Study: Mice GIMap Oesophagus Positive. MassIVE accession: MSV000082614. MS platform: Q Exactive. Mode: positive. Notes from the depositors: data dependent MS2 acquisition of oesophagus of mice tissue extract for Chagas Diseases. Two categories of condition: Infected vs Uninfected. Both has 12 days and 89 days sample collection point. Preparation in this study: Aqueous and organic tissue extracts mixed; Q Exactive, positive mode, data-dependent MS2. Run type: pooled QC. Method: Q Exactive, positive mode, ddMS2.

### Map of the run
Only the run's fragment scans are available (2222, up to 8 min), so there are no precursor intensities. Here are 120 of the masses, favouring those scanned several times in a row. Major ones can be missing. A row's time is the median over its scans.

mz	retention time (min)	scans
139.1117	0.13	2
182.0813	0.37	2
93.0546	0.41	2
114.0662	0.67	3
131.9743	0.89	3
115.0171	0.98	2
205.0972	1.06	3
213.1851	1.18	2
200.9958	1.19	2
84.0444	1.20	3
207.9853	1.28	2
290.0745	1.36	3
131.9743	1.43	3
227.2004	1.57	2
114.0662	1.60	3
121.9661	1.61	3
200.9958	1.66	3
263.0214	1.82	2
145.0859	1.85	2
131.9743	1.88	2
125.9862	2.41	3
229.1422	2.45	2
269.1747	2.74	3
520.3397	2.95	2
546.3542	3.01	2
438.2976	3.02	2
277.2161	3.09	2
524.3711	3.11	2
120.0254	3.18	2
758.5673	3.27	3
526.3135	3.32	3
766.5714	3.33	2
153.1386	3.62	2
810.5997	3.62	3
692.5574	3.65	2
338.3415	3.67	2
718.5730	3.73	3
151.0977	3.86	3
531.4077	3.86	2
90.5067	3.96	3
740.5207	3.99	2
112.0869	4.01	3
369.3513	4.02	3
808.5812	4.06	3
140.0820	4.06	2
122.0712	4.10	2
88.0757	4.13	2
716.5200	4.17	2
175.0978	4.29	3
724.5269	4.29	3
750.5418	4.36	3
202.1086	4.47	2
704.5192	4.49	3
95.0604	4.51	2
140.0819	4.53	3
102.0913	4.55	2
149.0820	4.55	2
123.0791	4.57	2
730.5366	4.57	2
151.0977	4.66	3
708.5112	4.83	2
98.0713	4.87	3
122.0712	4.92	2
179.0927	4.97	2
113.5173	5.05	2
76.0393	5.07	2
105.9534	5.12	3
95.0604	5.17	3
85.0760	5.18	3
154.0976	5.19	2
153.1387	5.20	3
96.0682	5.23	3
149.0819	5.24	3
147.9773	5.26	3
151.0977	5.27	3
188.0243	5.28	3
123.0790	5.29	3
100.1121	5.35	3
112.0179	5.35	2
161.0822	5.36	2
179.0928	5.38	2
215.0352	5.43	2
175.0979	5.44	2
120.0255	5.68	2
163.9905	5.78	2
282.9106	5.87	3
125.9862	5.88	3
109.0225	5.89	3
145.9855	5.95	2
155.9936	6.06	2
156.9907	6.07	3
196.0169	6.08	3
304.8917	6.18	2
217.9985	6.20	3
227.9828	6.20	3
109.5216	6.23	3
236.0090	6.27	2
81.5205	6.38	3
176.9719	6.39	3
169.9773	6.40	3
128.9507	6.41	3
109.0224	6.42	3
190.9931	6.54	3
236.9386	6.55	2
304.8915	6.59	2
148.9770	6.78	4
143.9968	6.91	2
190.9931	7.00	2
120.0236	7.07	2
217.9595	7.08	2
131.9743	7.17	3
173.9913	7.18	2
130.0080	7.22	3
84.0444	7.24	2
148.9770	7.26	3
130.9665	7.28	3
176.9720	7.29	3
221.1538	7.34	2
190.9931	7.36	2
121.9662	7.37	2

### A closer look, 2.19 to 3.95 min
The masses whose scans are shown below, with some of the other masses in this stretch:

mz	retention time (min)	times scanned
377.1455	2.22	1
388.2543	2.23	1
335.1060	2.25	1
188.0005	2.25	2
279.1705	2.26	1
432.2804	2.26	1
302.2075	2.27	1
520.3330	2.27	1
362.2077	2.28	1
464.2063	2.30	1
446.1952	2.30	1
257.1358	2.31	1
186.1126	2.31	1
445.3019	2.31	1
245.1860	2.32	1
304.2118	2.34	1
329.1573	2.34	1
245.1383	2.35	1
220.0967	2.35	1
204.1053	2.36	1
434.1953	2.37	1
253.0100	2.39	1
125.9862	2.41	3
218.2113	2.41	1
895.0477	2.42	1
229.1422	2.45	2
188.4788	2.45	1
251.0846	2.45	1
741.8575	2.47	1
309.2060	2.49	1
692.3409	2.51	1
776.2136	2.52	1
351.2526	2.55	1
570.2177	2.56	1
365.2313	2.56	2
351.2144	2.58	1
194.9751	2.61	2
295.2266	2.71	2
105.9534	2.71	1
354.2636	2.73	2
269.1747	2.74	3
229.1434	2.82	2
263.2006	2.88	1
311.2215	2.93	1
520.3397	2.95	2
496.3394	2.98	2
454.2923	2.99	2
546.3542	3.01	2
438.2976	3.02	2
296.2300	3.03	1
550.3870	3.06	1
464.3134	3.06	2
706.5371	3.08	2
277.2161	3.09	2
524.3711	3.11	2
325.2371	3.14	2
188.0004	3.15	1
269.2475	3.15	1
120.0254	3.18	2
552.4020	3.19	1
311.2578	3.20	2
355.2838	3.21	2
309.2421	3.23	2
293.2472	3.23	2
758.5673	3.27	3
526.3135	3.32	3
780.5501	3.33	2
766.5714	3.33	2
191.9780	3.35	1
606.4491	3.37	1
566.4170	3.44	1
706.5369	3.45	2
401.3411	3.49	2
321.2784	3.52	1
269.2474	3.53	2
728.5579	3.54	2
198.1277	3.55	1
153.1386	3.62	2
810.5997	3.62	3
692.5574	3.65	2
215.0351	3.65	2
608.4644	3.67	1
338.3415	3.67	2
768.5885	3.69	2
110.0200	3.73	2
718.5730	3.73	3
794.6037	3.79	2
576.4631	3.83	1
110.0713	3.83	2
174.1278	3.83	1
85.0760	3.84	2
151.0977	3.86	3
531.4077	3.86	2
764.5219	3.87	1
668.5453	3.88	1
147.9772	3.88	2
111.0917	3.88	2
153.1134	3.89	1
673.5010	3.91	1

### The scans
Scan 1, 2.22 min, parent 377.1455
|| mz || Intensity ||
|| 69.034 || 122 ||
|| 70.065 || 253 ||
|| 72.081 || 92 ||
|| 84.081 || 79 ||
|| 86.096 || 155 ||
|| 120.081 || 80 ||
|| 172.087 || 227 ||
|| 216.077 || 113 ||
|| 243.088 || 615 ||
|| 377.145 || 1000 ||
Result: Tentative: Riboflavin (C17H20N4O6, [M+H]+), Cc1cc2nc3c(O)nc(=O)nc-3n(CC(O)C(O)C(O)CO)c2cc1C, or a close isomer. Compound class: Pteridines and derivatives.
Peaks:
  69.034: C4H5O+
  172.087: C10H10N3+
  216.077: C11H10N3O2+
  243.088: C12H11N4O2+
  377.145: C17H21N4O6+ (precursor)

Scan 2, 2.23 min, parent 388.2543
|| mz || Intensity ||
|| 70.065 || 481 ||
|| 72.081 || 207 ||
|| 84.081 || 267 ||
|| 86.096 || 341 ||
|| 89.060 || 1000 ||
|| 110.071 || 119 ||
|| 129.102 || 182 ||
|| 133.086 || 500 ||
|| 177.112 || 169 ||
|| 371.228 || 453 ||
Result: Composition C16H38NO9+; not identified further. Estimated probability 0.99. Likely class: Organooxygen compounds.
Peaks:
  89.060: C4H9O2+
  133.086: C6H13O3+
  177.112: C8H17O4+
  371.228: C16H35O9+

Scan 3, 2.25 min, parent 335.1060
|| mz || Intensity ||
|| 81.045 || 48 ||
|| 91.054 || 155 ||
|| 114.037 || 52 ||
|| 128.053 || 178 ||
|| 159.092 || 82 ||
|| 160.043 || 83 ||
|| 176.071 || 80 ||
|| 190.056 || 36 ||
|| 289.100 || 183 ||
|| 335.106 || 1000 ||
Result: Level 3: C16H18N2O4S | [M+H]+ | Penicillin G or isomer | CC1(C)SC2C(NC(=O)Cc3ccccc3)C(=O)N2C1C(=O)O. Compound class: Organic acids and derivatives / Carboxylic acids and derivatives.
Peaks:
  81.045: C4H5N2+
  91.054: C7H7+
  114.037: C5H8NS+
  128.053: C6H10NS+
  159.092: C10H11N2+
  160.043: C6H10NO2S+
  176.071: C10H10NO2+
  190.056: C10H10N2S+•
  289.100: C15H17N2O2S+
  335.106: C16H19N2O4S+ (precursor)

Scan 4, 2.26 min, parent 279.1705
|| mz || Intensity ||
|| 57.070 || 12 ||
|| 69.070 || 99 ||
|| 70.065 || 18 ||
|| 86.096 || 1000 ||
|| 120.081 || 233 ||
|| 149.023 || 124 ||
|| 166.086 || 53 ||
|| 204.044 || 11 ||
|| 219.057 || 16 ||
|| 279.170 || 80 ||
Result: C15H23N2O3+; most likely C15H22N2O3 as [M+H]+. No structure assigned. Estimated probability 1.00. Likely class: Carboxylic acids and derivatives.
Peaks:
  69.070: C5H9+
  86.096: C5H12N+
  120.081: C8H10N+
  149.023: C8H5O3+
  166.086: C9H12NO2+
  279.170: C15H23N2O3+ (precursor)
Possible structures for C15H22N2O3 [M+H]+ (probability):
  17% H-Ile-Phe, CCC(C)C(N)C(=O)NC(Cc1ccccc1)C(=O)O
  6% H-Leu-Phe-OH, CC(C)CC(N)C(=O)NC(Cc1ccccc1)C(=O)O
  77% other

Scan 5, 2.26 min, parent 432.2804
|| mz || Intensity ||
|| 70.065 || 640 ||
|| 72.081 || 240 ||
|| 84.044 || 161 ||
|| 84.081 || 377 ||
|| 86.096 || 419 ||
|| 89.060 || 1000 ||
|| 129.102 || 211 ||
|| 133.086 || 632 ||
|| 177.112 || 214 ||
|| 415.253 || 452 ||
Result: Composition C18H42NO10+; not identified further. Estimated probability 1.00. Likely class: Organooxygen compounds.
Peaks:
  89.060: C4H9O2+
  133.086: C6H13O3+
  177.112: C8H17O4+
  415.253: C18H39O10+

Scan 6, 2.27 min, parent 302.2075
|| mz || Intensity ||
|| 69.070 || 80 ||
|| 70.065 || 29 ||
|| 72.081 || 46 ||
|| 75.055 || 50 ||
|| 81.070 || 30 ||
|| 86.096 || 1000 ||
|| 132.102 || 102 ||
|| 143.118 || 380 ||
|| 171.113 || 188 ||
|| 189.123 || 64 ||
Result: C14H28N3O4+; most likely C14H27N3O4 as [M+H]+. No structure assigned. Estimated probability 0.99.
Peaks:
  69.070: C5H9+
  72.081: C4H10N+
  75.055: C2H7N2O+
  86.096: C5H12N+
  132.102: C6H14NO2+
  143.118: C7H15N2O+
  171.113: C8H15N2O2+
  189.123: C8H17N2O3+

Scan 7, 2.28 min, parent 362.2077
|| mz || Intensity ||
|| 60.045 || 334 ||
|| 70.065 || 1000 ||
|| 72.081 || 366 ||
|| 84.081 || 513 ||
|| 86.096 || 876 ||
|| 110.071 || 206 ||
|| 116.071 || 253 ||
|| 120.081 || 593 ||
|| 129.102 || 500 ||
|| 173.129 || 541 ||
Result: Fragments with one fitting formula: 173.129 C8H17N2O2+, 129.102 C6H13N2O+, 120.081 C8H10N+, 116.071 C5H10NO2+, 110.071 C5H8N3+, 86.096 C5H12N+, 84.081 C5H10N+, 72.081 C4H10N+, 70.065 C4H8N+, 60.045 C2H6NO+. Tentative formulas, best first: C19H28N3O4+, score 0.49.

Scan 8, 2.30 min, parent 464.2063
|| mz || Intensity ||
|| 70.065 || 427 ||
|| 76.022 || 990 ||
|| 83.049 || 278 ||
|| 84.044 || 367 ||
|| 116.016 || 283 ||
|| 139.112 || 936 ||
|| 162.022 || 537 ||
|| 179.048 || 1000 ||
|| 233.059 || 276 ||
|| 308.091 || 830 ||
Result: C19H33N3O8S, [M+H]+: 4-hydroxynonenal glutathione or an isomer (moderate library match). CCCCCC(O)C(CC=O)SCC(NC(=O)CCC(N)C(=O)O)C(=O)NCC(=O)O. Compound class: Carboxylic acids and derivatives.
Peaks:
  76.022: C2H6NS+
  83.049: C5H7O+
  84.044: C4H6NO+
  116.016: C4H6NOS+
  139.112: C9H15O+
  162.022: C5H8NO3S+
  308.091: C10H18N3O6S+

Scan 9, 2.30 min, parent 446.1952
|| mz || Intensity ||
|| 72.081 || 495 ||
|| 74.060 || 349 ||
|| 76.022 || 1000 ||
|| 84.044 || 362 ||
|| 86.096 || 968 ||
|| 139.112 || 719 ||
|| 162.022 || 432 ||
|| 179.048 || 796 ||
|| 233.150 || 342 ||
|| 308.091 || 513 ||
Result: Level 3: C19H31N3O7S | [M+H]+ | *NC(CCC(=O)NC(CS)C(=O)NCC(=O)O)C(=O)O with * = one 9:1 acyl chain or isomer.
Peaks:
  72.081: C4H10N+
  74.060: C3H8NO+
  76.022: C2H6NS+
  84.044: C4H6NO+
  86.096: C5H12N+
  139.112: C9H15O+
  162.022: C5H8NO3S+
  233.150: C10H21N2O4+
  308.091: C10H18N3O6S+

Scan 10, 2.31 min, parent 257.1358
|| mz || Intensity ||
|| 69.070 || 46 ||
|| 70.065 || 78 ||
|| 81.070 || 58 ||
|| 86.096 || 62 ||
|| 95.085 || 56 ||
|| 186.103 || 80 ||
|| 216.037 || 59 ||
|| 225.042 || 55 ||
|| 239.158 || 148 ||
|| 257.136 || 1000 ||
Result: Fragments with one fitting formula: 95.085 C7H11+, 86.096 C5H12N+, 81.070 C6H9+, 70.065 C4H8N+, 69.070 C5H9+.

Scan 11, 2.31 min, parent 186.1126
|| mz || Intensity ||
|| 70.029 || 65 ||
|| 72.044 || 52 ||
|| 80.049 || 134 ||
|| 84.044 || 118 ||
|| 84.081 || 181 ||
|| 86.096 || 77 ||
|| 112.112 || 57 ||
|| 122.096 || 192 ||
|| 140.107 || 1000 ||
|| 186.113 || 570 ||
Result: Composition C9H16NO3+; not identified further. Estimated probability 1.00. Likely class: Carboxylic acids and derivatives.
Peaks:
  70.029: C3H4NO+
  72.044: C3H6NO+
  80.049: C5H6N+
  84.044: C4H6NO+
  84.081: C5H10N+
  86.096: C5H12N+
  112.112: C7H14N+
  122.096: C8H12N+
  140.107: C8H14NO+
  186.113: C9H16NO3+ (precursor)

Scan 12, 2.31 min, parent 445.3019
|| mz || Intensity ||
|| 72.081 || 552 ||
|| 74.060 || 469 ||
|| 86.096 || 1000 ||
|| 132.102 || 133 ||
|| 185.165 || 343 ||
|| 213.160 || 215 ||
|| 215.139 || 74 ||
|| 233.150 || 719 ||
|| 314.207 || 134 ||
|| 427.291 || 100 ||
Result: C21H41N4O6+; most likely C21H40N4O6 as [M+H]+. No structure assigned. Estimated probability 0.99.
Peaks:
  72.081: C4H10N+
  74.060: C3H8NO+
  86.096: C5H12N+
  132.102: C6H14NO2+
  185.165: C10H21N2O+
  213.160: C11H21N2O2+
  215.139: C10H19N2O3+
  233.150: C10H21N2O4+
  314.207: C15H28N3O4+
  427.291: C21H39N4O5+

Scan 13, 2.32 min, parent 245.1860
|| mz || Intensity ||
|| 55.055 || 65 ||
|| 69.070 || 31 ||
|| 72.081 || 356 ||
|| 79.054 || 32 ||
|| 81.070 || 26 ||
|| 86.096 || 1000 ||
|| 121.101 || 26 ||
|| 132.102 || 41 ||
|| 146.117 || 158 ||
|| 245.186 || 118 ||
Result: C12H25N2O3+; most likely C12H24N2O3 as [M+H]+. No structure assigned. Estimated probability 0.98. Likely class: Carboxylic acids and derivatives.
Peaks:
  55.055: C4H7+
  72.081: C4H10N+
  86.096: C5H12N+
  132.102: C6H14NO2+
  146.117: C7H16NO2+
  245.186: C12H25N2O3+ (precursor)

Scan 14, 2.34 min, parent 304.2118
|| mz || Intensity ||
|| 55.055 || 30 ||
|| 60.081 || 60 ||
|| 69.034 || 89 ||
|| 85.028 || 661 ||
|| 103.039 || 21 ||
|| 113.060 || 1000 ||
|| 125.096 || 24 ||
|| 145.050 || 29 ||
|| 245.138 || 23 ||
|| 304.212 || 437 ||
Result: acylcarnitine; CAR 8:0;O; C15H29NO5; [M+H]+.
Peaks:
  60.081: C3H10N+
  69.034: C4H5O+
  85.028: C4H5O2+
  113.060: C6H9O2+
  304.212: C15H30NO5+ (precursor)

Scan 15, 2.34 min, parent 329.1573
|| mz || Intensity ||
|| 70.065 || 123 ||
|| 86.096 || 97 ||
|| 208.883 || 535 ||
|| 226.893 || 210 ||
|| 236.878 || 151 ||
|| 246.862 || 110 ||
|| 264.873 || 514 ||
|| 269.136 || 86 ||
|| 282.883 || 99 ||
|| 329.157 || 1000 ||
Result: Neutral losses: C2H4O2 to 269.136. Fragments with one fitting formula: 86.096 C5H12N+, 70.065 C4H8N+.

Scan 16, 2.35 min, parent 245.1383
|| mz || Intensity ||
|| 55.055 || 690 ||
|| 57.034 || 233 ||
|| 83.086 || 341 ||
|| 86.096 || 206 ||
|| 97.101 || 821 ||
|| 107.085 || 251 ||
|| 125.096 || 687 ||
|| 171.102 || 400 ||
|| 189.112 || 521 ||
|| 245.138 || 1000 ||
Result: Level 4: C12H20O5 | [M+H]+.
Peaks:
  55.055: C4H7+
  57.034: C3H5O+
  83.086: C6H11+
  97.101: C7H13+
  107.085: C8H11+
  125.096: C8H13O+
  171.102: C9H15O3+
  189.112: C9H17O4+
  245.138: C12H21O5+ (precursor)

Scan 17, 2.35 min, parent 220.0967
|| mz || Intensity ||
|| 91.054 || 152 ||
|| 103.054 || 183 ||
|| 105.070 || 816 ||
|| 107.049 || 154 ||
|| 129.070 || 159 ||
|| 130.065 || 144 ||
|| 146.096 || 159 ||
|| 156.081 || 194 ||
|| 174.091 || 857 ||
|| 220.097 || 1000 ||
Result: Composition C12H14NO3+; not identified further. Estimated probability 0.99. Likely class: Carboxylic acids and derivatives.
Peaks:
  91.054: C7H7+
  103.054: C8H7+
  105.070: C8H9+
  107.049: C7H7O+
  129.070: C10H9+
  130.065: C9H8N+
  146.096: C10H12N+
  156.081: C11H10N+
  174.091: C11H12NO+
  220.097: C12H14NO3+ (precursor)

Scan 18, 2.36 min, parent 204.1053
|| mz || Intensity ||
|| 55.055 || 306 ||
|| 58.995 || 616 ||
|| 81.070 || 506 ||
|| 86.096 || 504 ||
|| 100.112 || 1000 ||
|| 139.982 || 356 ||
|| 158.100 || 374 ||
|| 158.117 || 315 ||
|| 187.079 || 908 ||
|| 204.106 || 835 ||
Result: C9H18NO2S+; most likely C9H17NO2S as [M+H]+. No structure assigned. Estimated probability 0.95. Likely class: Carboxylic acids and derivatives.
Peaks:
  55.055: C4H7+
  58.995: C2H3S+
  81.070: C6H9+
  86.096: C5H12N+
  100.112: C6H14N+
  158.100: C8H16NS+
  158.117: C8H16NO2+
  187.079: C9H15O2S+
  204.106: C9H18NO2S+ (precursor)
Possible structures for C9H17NO2S [M+H]+ (probability):
  27% 2-pentyl-1,3-thiazolidine-4-carboxylic acid, CCCCCC1NC(C(=O)O)CS1
  12% 2-pentan-2-yl-1,3-thiazolidine-4-carboxylic acid, CCCC(C)C1NC(C(=O)O)CS1
  4% CC(C)CCC1NC(C(=O)O)CS1 (in silico)
  3% CCC(C)CC1NC(C(=O)O)CS1 (in silico)
  54% other

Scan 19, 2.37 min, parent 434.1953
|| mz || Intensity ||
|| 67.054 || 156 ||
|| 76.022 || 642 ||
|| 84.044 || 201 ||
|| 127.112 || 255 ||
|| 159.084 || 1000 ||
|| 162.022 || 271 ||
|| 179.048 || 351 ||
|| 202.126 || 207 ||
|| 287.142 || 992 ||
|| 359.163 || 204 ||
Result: C18H32N3O7S+; most likely C18H31N3O7S as [M+H]+. No structure assigned. Estimated probability 0.97. Likely class: Carboxylic acids and derivatives.
Peaks:
  67.054: C5H7+
  76.022: C2H6NS+
  84.044: C4H6NO+
  127.112: C8H15O+
  159.084: C8H15OS+
  162.022: C5H8NO3S+
  202.126: C10H20NOS+
  287.142: C13H23N2O3S+
  359.163: C16H27N2O5S+
Possible structures for C18H31N3O7S [M+H]+ (probability):
  21% CCCCCC(=O)CCSCC(NC(=O)CCC(N)C(=O)O)C(=O)NCC(=O)O (in silico)
  79% other

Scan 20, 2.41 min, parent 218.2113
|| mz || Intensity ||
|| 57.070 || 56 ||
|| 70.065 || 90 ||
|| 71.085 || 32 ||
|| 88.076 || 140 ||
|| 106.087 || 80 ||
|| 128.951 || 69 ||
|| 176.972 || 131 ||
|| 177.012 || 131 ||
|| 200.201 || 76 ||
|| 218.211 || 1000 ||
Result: Composition C12H28NO2+; not identified further. Estimated probability 1.00. Likely class: Fatty Acyls.
Peaks:
  57.070: C4H9+
  71.085: C5H11+
  200.201: C12H26NO+
  218.211: C12H28NO2+ (precursor)

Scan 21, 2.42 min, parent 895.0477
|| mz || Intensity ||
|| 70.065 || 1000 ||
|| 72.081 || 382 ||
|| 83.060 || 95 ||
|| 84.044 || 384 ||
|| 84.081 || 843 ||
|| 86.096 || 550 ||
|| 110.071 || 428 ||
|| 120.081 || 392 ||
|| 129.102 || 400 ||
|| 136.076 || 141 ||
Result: Fragments with one fitting formula: 136.076 C8H10NO+, 129.102 C6H13N2O+, 120.081 C8H10N+, 110.071 C5H8N3+, 86.096 C5H12N+, 84.081 C5H10N+, 84.044 C4H6NO+, 83.060 C4H7N2+, 72.081 C4H10N+, 70.065 C4H8N+.

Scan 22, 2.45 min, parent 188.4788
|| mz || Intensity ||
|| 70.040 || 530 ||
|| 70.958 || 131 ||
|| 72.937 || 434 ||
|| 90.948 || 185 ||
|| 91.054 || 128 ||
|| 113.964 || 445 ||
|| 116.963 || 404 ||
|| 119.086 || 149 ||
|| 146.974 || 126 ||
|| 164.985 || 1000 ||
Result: No annotation.

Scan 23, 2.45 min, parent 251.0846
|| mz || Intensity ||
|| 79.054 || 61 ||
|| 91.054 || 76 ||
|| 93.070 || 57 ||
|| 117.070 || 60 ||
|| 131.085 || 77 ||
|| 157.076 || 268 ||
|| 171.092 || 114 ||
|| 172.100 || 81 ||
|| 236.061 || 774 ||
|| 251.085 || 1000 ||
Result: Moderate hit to Dansylamide, CN(C)c1cccc2c(S(N)(=O)=O)cccc12; C12H14N2O2S as [M+H]+. The formula is firmer than the structure. (Benzenoids > Naphthalenes).
Peaks:
  157.076: C10H9N2+
  171.092: C11H11N2+
  172.100: C11H12N2+•
  236.061: C11H12N2O2S+•
  251.085: C12H15N2O2S+ (precursor)

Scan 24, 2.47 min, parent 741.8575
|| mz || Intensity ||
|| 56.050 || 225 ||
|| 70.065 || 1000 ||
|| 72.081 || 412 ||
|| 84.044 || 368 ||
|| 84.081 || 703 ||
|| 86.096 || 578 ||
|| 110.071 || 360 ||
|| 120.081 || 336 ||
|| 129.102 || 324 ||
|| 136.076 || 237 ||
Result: Fragments with one fitting formula: 136.076 C8H10NO+, 129.102 C6H13N2O+, 120.081 C8H10N+, 110.071 C5H8N3+, 86.096 C5H12N+, 84.081 C5H10N+, 84.044 C4H6NO+, 72.081 C4H10N+, 70.065 C4H8N+, 56.050 C3H6N+.

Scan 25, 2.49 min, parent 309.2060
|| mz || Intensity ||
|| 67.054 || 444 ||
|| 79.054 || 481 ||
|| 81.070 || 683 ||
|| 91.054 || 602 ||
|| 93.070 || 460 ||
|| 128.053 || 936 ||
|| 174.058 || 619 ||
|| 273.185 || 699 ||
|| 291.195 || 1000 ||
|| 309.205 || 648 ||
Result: Composition C18H29O4+; not identified further. Estimated probability 1.00.
Peaks:
  67.054: C5H7+
  79.054: C6H7+
  81.070: C6H9+
  91.054: C7H7+
  93.070: C7H9+
  273.185: C18H25O2+
  291.195: C18H27O3+
  309.205: C18H29O4+ (precursor)

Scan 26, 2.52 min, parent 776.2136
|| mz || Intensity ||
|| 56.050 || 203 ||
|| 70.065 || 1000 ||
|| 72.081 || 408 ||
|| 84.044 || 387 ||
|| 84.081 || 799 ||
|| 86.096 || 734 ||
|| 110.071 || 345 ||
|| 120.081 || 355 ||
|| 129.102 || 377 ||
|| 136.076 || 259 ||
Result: Fragments with one fitting formula: 136.076 C8H10NO+, 129.102 C6H13N2O+, 120.081 C8H10N+, 110.071 C5H8N3+, 86.096 C5H12N+, 84.081 C5H10N+, 84.044 C4H6NO+, 72.081 C4H10N+, 70.065 C4H8N+, 56.050 C3H6N+.

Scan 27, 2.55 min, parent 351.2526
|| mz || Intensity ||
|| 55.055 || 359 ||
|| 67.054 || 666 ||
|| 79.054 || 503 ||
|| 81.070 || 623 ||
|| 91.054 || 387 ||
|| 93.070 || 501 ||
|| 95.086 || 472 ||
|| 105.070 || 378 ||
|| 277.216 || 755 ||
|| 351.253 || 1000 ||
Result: Composition C21H35O4+; not identified further. Estimated probability 1.00.
Peaks:
  55.055: C4H7+
  67.054: C5H7+
  79.054: C6H7+
  81.070: C6H9+
  91.054: C7H7+
  93.070: C7H9+
  95.086: C7H11+
  105.070: C8H9+
  277.216: C18H29O2+
  351.253: C21H35O4+ (precursor)

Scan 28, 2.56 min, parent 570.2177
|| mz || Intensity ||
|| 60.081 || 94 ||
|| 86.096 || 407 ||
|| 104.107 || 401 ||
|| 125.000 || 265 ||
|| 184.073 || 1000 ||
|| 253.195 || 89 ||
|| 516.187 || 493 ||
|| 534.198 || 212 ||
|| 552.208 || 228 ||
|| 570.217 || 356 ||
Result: The ion is best explained as C26H36NO13+.
Peaks:
  60.081: C3H10N+
  86.096: C5H12N+
  104.107: C5H14NO+
  253.195: C19H25+
  516.187: C26H30NO10+
  534.198: C26H32NO11+
  552.208: C26H34NO12+
  570.217: C26H36NO13+ (precursor)

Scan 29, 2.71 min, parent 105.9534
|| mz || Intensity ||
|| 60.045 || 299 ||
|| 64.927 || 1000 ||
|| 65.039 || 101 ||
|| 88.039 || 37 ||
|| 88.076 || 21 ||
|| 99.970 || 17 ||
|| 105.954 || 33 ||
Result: No confident match or formula.

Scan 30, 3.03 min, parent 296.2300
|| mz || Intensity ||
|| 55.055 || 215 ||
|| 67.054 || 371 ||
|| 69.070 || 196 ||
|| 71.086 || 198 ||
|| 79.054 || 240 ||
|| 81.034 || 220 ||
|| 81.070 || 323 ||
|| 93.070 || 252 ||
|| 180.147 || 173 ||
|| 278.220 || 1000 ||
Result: Composition C18H31O3+; not identified further. Estimated probability 0.98. Likely class: Fatty Acyls. What was isolated is the M+1 isotope of that ion.

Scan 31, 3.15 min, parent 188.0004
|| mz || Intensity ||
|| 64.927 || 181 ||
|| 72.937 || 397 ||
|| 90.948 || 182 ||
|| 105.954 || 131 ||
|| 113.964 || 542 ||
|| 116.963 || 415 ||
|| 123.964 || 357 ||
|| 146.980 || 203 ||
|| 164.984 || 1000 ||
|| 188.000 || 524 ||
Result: Likely inorganic or metal-containing ion. Estimated probability 0.80.

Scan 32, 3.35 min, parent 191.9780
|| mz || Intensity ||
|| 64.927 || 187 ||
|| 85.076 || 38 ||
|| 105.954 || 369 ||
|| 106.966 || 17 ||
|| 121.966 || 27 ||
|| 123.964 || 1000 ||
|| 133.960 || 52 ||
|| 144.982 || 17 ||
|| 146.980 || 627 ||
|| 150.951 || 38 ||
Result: Tentative formulas, best first: C5H6NO3S2+, score 0.80. If right, neutral C5H5NO3S2, [M+H]+.

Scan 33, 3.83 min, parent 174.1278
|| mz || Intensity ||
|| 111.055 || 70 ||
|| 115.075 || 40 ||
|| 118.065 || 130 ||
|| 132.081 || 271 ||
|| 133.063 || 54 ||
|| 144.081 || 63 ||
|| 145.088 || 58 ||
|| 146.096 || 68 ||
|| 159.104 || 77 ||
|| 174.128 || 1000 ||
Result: [M+H]+ of C12H15N, probably 2,2,4-Trimethyl-1,2-dihydroquinoline, CC1=CC(C)(C)Nc2ccccc21. Estimated probability 0.82. Likely class: Quinolines and derivatives.
Peaks:
  118.065: C8H8N+
  132.081: C9H10N+
  144.081: C10H10N+
  145.088: C10H11N+•
  146.096: C10H12N+
  159.104: C11H13N+•
  174.128: C12H16N+ (precursor)
Possible structures for C12H15N [M+H]+ (probability):
  82% 2,2,4-Trimethyl-1,2-dihydroquinoline, CC1=CC(C)(C)Nc2ccccc21
  18% other

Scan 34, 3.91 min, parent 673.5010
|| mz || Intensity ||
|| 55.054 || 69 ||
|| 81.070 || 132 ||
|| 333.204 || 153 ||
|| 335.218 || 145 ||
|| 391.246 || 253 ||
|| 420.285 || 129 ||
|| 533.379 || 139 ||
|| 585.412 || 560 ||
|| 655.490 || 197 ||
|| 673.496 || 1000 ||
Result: Neutral losses: H2O to 655.490. Fragments with one fitting formula: 81.070 C6H9+, 55.054 C4H7+.

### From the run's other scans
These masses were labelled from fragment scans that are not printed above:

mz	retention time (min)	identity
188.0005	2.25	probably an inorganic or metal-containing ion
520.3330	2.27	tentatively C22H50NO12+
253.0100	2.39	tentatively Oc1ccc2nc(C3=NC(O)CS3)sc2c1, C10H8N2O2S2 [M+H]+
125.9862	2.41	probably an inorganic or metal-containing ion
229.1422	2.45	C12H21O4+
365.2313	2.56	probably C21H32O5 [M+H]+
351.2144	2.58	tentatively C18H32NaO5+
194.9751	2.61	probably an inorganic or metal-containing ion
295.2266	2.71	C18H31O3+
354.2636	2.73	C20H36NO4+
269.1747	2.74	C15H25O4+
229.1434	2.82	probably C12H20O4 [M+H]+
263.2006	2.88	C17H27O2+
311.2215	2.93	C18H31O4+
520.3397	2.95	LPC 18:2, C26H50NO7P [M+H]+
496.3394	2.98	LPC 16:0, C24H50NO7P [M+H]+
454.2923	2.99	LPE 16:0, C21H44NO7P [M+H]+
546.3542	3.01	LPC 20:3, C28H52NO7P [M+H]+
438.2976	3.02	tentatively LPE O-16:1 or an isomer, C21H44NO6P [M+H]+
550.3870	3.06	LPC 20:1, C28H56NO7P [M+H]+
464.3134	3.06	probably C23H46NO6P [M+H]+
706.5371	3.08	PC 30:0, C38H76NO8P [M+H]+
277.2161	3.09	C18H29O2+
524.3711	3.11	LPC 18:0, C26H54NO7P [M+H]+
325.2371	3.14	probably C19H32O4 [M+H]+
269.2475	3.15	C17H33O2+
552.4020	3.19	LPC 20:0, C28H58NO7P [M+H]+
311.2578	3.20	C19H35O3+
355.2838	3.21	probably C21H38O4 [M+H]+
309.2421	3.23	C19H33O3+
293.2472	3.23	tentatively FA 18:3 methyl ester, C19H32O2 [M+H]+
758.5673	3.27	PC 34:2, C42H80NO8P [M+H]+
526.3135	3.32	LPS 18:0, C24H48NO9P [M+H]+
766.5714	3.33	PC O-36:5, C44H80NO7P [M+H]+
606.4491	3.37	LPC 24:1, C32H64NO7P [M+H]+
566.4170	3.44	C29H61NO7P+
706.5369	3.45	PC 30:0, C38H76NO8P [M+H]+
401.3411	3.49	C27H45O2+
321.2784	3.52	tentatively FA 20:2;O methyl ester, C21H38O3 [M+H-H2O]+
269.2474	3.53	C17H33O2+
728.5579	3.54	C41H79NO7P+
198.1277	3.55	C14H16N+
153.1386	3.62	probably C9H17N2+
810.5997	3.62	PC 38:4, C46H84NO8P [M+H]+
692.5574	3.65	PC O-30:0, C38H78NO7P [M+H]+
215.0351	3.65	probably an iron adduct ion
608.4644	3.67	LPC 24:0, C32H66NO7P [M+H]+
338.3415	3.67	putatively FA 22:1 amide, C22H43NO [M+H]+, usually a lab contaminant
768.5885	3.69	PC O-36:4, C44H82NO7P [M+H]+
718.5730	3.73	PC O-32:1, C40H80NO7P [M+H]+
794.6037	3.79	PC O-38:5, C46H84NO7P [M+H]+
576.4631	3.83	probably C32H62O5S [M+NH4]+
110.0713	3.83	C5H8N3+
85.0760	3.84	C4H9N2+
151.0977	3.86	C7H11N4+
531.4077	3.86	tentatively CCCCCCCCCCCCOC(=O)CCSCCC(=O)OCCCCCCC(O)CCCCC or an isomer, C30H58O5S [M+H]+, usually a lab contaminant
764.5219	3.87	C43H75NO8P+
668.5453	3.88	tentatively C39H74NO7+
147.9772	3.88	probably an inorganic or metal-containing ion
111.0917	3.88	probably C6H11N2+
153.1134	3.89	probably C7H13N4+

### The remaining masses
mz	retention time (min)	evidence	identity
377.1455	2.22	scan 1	tentatively Riboflavin or an isomer, C17H20N4O6 [M+H]+
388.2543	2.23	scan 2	C16H38NO9+
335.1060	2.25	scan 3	tentatively Penicillin G or an isomer, C16H18N2O4S [M+H]+
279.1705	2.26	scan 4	probably C15H22N2O3 [M+H]+
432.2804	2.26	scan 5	C18H42NO10+
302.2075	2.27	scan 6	probably C14H27N3O4 [M+H]+
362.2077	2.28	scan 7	unlabelled
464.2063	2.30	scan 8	tentatively 4-hydroxynonenal glutathione or an isomer, C19H33N3O8S [M+H]+
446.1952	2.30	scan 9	probably C19H31N3O7S [M+H]+
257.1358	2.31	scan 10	unlabelled
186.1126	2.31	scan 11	C9H16NO3+
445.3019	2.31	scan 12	probably C21H40N4O6 [M+H]+
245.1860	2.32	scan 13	probably C12H24N2O3 [M+H]+
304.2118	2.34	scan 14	CAR 8:0;O, C15H29NO5 [M+H]+
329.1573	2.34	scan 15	unlabelled
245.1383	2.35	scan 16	probably C12H20O5 [M+H]+
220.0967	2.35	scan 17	C12H14NO3+
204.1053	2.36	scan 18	probably C9H17NO2S [M+H]+
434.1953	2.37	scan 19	probably C18H31N3O7S [M+H]+
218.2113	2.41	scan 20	C12H28NO2+
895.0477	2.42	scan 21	unlabelled
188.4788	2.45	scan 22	unlabelled
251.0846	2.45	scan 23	tentatively Dansylamide or an isomer, C12H14N2O2S [M+H]+
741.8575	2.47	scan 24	unlabelled
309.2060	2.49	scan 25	C18H29O4+
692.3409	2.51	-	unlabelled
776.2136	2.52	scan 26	unlabelled
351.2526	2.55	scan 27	C21H35O4+
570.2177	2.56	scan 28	C26H36NO13+
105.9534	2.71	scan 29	unlabelled
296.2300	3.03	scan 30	perhaps an isotope peak of C18H31O3+
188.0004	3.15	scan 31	probably an inorganic or metal-containing ion
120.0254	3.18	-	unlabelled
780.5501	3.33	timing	probably [M+Na]+ of the molecule that gives 758.5673 (PC 34:2)
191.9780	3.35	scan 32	unlabelled
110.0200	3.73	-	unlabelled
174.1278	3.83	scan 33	likely 2,2,4-Trimethyl-1,2-dihydroquinoline, C12H15N [M+H]+, usually a lab contaminant
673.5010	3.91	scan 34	unlabelled

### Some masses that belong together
- At 3.27 min, 2 masses probably come from one molecule, PC 34:2 (C42H80NO8P): 758.5673 [M+H]+ and 780.5501 [M+Na]+.